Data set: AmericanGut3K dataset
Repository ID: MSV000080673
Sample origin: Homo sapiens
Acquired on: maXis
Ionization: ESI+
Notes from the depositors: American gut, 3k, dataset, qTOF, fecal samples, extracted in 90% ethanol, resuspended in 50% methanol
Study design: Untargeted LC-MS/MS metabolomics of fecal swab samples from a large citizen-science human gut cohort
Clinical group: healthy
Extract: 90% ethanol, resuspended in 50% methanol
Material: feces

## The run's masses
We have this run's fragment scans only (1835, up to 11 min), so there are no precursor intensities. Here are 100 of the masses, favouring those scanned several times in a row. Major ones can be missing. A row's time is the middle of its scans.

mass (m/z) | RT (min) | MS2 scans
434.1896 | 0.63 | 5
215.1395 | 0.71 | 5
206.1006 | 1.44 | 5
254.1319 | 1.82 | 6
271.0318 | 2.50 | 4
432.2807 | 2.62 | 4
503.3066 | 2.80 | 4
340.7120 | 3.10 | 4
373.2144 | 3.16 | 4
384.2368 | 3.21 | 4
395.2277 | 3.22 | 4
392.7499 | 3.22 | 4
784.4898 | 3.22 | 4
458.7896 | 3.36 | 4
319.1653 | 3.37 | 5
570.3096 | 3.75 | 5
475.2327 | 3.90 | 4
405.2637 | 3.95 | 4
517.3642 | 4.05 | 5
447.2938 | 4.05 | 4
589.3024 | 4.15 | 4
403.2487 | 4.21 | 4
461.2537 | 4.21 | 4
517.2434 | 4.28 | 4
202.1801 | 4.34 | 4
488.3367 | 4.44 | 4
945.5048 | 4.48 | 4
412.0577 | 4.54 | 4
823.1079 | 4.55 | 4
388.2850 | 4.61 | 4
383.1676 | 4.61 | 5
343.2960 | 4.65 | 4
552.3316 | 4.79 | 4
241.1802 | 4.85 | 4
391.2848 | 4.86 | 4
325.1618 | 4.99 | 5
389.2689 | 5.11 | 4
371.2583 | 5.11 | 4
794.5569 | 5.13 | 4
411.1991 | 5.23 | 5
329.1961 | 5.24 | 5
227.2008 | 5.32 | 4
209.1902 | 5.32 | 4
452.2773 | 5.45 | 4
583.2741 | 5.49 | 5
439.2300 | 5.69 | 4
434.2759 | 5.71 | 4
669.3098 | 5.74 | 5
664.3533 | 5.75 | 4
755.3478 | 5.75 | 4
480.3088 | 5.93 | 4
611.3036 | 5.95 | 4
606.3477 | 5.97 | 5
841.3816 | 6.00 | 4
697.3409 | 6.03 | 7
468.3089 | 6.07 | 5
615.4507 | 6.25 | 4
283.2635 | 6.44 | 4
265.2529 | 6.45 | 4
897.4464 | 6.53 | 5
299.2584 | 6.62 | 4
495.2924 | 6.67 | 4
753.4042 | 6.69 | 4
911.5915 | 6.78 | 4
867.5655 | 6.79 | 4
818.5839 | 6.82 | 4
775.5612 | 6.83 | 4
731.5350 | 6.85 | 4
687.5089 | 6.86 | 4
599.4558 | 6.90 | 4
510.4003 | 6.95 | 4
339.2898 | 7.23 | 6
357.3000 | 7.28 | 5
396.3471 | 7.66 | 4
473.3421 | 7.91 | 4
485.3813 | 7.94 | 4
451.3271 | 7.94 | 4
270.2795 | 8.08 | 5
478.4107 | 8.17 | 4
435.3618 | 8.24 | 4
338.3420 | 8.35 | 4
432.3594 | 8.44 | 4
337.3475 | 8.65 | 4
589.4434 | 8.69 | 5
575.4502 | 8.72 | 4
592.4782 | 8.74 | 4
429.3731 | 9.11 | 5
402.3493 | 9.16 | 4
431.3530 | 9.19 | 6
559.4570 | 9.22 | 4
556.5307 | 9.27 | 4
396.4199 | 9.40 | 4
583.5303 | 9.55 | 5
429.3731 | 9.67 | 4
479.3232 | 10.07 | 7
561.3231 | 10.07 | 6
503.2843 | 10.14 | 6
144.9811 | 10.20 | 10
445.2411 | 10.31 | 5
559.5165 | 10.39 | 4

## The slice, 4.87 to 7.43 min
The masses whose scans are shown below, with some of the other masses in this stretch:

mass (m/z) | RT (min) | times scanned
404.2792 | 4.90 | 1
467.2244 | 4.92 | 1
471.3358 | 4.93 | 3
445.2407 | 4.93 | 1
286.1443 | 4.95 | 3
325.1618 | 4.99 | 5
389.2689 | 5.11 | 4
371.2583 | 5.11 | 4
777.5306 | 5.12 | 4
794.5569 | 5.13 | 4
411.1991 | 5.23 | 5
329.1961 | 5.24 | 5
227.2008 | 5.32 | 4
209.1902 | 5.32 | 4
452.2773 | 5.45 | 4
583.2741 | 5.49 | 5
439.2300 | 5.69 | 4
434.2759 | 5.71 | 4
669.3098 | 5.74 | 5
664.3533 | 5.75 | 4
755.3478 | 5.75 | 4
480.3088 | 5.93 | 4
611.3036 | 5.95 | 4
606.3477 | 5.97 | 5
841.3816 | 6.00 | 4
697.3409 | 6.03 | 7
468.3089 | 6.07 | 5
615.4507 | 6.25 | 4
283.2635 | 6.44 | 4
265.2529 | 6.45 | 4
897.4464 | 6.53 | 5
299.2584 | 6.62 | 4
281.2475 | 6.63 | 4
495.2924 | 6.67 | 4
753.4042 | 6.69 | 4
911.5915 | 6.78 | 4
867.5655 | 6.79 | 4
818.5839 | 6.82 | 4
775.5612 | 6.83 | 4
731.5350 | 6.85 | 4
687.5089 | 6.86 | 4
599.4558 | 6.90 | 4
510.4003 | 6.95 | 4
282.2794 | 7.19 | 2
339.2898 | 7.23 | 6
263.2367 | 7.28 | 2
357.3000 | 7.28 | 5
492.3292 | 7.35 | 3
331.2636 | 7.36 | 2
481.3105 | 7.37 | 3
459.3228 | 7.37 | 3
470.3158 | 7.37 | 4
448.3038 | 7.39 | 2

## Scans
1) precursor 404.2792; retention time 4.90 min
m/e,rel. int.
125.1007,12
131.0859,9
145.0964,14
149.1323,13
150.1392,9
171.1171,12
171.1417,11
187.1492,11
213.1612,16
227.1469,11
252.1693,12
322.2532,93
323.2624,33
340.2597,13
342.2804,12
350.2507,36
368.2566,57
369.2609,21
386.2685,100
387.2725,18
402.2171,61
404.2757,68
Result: Neutral losses: H2O to 386.2685. Fragments with one fitting formula: 171.1171 C13H15+, 149.1323 C11H17+, 131.0859 C10H11+. Formula: undetermined. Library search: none.

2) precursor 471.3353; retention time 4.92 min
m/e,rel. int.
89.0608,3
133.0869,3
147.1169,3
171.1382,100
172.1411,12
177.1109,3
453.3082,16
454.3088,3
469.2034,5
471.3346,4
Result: Fragments with one fitting formula: 171.1382 C10H19O2+. Candidate ion formulas, none certain: C24H47N4O3S+, score 0.12; C25H48N2O4P+, score 0.08. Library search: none.

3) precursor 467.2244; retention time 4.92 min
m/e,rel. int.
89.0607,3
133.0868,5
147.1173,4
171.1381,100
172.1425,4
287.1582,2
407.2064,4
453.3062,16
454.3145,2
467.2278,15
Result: Ion formula probably C22H36NaO9+. This scan alone may not settle the call. Confidence 0.69.
Annotated peaks: m/z 171.1381 C10H19O2+ | m/z 467.2278 C22H36NaO9+ precursor

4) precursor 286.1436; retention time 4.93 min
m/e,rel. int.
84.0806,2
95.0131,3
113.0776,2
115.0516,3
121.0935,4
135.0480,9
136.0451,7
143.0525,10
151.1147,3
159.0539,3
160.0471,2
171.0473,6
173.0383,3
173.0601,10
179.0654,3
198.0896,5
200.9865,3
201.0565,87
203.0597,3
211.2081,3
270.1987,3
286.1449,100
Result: The ion is C17H20NO3+. This scan alone may not settle the call.

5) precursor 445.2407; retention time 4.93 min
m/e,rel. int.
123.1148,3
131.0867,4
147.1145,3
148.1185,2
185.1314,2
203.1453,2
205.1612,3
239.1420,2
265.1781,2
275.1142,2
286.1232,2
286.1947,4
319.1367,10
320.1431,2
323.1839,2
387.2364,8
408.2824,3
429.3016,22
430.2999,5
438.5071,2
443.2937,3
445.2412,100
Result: Ion formula probably C20H38NaO9+. This scan alone may not settle the call.

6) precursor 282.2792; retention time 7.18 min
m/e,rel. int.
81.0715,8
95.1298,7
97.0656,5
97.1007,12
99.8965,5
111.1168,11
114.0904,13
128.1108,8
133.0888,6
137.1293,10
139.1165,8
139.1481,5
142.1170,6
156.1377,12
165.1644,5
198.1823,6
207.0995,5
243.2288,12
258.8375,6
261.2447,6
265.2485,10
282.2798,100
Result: Ion formula probably C18H36NO+.

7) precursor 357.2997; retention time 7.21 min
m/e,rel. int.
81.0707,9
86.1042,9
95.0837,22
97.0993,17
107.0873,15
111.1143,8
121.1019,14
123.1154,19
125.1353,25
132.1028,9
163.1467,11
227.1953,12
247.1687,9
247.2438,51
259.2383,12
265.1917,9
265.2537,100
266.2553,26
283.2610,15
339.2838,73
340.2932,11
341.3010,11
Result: The ion is C21H41O4+. This scan alone may not settle the call.

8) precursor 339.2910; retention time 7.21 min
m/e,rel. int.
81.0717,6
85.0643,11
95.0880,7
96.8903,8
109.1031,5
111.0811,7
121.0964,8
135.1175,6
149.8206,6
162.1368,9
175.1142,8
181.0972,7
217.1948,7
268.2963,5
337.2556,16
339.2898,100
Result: Ion formula probably C21H39O3+. This scan alone may not settle the call.

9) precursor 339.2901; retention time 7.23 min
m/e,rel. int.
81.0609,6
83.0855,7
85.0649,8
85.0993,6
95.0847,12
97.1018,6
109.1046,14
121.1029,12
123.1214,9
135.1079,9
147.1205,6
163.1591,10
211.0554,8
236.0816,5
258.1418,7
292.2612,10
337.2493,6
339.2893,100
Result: Ion formula probably C21H39O3+.

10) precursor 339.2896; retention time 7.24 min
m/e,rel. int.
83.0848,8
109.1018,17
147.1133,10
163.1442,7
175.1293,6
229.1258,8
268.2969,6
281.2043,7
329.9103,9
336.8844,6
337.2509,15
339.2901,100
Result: C21H39O3+; most likely C21H38O3 as [M+H]+. No structure assigned.

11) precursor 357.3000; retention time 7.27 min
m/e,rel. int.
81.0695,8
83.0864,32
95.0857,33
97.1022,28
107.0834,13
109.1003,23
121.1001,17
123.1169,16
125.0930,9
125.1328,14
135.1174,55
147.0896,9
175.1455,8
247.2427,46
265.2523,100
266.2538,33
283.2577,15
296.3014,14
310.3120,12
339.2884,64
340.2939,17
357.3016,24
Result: A weak lead: MG 18:1, C21H40O4, [M+H]+. This scan alone may not settle the call. Confidence 0.54.
Annotated peaks: m/z 81.0695 C6H9+ | m/z 83.0864 C6H11+ | m/z 95.0857 C7H11+ | m/z 109.1003 C8H13+ | m/z 123.1169 C9H15+ | m/z 125.1328 C9H17+ | m/z 135.1174 C10H15+ | m/z 247.2427 C18H31+ | m/z 265.2523 C18H33O+ (loss of C3H8O3) | m/z 339.2884 C21H39O3+ (loss of H2O) | m/z 357.3016 C21H41O4+ precursor

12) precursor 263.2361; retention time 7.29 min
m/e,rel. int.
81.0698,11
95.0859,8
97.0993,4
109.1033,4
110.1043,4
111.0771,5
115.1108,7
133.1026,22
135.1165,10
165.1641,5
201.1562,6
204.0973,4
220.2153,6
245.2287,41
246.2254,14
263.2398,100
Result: Fragments with one fitting formula: 165.1641 C12H21+, 135.1165 C10H15+, 95.0859 C7H11+, 81.0698 C6H9+. Formula: undetermined. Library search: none.

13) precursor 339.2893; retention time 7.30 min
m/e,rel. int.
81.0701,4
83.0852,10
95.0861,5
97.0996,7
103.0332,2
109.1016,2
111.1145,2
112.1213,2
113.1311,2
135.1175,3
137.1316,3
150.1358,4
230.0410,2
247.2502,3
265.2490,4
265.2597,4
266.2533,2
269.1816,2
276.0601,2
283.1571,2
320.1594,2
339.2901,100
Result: Elutes with scan 11, and the two masses fit one molecule, C21H40O4, as [M+H]+ there and [M+H-H2O]+ here. The ion is then C21H39O3+.

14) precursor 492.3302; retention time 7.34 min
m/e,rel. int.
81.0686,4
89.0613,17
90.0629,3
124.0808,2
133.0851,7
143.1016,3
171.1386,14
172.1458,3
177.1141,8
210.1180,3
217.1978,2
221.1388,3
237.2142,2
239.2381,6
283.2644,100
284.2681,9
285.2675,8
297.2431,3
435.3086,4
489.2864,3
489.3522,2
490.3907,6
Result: Ion formula probably C28H46NO6+. This scan alone may not settle the call. Confidence 0.72.
Annotated peaks: m/z 171.1386 C10H19O2+ | m/z 239.2381 C16H31O+ | m/z 283.2644 C18H35O2+

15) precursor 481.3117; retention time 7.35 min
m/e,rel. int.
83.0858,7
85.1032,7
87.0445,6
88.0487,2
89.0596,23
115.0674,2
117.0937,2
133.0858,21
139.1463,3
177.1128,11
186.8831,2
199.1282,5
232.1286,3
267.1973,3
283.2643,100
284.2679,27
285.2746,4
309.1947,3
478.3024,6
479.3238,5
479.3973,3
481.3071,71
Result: Fragments with one fitting formula: 89.0596 C4H9O2+, 87.0445 C4H7O2+, 83.0858 C6H11+. Commonly read as 89.0596 (polyethylene glycol unit), though other structures fit. Formula: undetermined. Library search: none.

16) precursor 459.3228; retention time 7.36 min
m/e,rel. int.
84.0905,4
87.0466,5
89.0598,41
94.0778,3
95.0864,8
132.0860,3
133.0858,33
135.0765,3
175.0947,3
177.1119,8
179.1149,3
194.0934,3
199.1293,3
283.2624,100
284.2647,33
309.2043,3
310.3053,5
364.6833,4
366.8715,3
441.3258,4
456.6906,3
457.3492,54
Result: Ion formula probably C27H43N2O4+. This scan alone may not settle the call. Confidence 0.71.
Annotated peaks: m/z 95.0864 C7H11+ | m/z 283.2624 C18H35O2+ (loss of C9H8N2O2)

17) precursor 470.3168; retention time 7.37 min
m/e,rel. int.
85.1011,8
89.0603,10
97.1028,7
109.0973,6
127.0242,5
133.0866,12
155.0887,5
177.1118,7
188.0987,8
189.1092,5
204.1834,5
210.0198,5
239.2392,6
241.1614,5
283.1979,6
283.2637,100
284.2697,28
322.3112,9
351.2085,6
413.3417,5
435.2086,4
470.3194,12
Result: Fragments with one fitting formula: 89.0603 C4H9O2+, 85.1011 C6H13+. Formula: undetermined. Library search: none.

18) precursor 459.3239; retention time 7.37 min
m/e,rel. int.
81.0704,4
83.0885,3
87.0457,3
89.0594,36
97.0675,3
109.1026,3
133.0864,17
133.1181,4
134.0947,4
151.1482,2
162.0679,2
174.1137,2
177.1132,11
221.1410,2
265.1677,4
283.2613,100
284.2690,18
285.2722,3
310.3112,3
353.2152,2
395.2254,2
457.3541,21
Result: Ion formula probably C27H43N2O4+. This scan alone may not settle the call.

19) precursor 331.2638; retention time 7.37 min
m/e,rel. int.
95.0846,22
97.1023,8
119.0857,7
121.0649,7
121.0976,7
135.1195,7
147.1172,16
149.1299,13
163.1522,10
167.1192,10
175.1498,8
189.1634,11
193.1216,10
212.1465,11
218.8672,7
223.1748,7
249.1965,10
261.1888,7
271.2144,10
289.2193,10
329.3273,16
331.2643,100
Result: The ion is C22H35O2+.

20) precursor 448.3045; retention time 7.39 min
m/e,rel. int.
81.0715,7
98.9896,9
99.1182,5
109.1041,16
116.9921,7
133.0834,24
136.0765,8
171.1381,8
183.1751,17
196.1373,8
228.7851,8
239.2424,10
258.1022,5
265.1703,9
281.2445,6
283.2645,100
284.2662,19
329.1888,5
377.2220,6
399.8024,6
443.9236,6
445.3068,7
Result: Ion formula probably C26H42NO5+. This scan alone may not settle the call. Confidence 0.80.
Annotated peaks: m/z 136.0765 C8H10NO+ | m/z 171.1381 C10H19O2+ | m/z 183.1751 C12H23O+ | m/z 283.2645 C18H35O2+ (loss of C8H7NO3)

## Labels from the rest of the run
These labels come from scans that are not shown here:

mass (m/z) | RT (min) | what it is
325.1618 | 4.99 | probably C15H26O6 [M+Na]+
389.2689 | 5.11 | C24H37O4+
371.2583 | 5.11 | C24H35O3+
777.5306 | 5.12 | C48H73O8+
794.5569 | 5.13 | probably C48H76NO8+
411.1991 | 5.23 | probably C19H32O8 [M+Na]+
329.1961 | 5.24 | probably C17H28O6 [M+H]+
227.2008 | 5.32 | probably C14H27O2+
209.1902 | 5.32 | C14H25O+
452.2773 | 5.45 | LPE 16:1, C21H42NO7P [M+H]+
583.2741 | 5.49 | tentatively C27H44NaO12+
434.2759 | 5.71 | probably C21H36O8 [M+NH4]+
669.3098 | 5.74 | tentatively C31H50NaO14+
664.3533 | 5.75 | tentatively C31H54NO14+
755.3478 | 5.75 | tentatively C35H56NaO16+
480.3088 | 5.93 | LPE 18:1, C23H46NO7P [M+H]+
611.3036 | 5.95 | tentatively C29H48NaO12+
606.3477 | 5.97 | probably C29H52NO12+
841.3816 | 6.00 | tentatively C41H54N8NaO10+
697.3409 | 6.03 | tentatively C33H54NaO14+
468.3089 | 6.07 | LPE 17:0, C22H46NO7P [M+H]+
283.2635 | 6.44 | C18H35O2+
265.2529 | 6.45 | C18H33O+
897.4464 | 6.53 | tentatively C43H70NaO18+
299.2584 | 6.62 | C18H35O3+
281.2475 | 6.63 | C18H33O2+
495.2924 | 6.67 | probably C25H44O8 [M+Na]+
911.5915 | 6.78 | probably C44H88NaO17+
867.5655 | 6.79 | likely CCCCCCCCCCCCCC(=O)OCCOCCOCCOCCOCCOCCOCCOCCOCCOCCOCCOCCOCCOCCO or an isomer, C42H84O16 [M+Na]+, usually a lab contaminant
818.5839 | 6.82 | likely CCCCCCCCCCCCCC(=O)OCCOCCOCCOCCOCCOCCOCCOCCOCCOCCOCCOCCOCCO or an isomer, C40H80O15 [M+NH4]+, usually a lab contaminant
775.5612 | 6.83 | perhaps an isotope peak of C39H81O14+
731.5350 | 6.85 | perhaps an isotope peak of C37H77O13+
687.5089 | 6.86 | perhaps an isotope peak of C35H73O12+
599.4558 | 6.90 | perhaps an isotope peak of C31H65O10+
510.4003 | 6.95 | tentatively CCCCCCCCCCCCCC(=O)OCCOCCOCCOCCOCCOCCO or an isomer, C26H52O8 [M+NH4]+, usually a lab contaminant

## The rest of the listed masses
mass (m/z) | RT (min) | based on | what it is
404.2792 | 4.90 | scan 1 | not assigned
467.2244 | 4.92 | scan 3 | tentatively C22H36NaO9+
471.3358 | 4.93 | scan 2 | not assigned
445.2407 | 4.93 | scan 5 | tentatively C20H38NaO9+
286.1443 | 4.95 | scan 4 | probably C17H20NO3+
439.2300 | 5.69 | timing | probably [M+Na]+ of the molecule that gives 434.2759 (C21H36O8)
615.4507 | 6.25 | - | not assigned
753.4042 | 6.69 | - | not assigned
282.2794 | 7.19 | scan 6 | tentatively C18H36NO+
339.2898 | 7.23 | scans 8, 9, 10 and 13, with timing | probably [M+H-H2O]+ of the molecule that gives 357.3000 (tentatively MG 18:1)
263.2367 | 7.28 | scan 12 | not assigned
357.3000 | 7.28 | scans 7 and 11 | tentatively MG 18:1, C21H40O4 [M+H]+
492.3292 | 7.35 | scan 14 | tentatively C28H46NO6+
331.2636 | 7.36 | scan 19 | probably C22H35O2+
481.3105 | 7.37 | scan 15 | not assigned
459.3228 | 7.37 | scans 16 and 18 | tentatively C27H43N2O4+
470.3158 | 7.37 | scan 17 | not assigned
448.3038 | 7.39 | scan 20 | tentatively C26H42NO5+

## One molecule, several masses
- At 5.71 min, 2 masses probably come from one molecule, C21H36O8: 434.2759 [M+NH4]+ and 439.2300 [M+Na]+.
- At 7.28 min, 2 masses probably come from one molecule, tentatively MG 18:1 (C21H40O4): 357.3000 [M+H]+ and 339.2898 [M+H-H2O]+.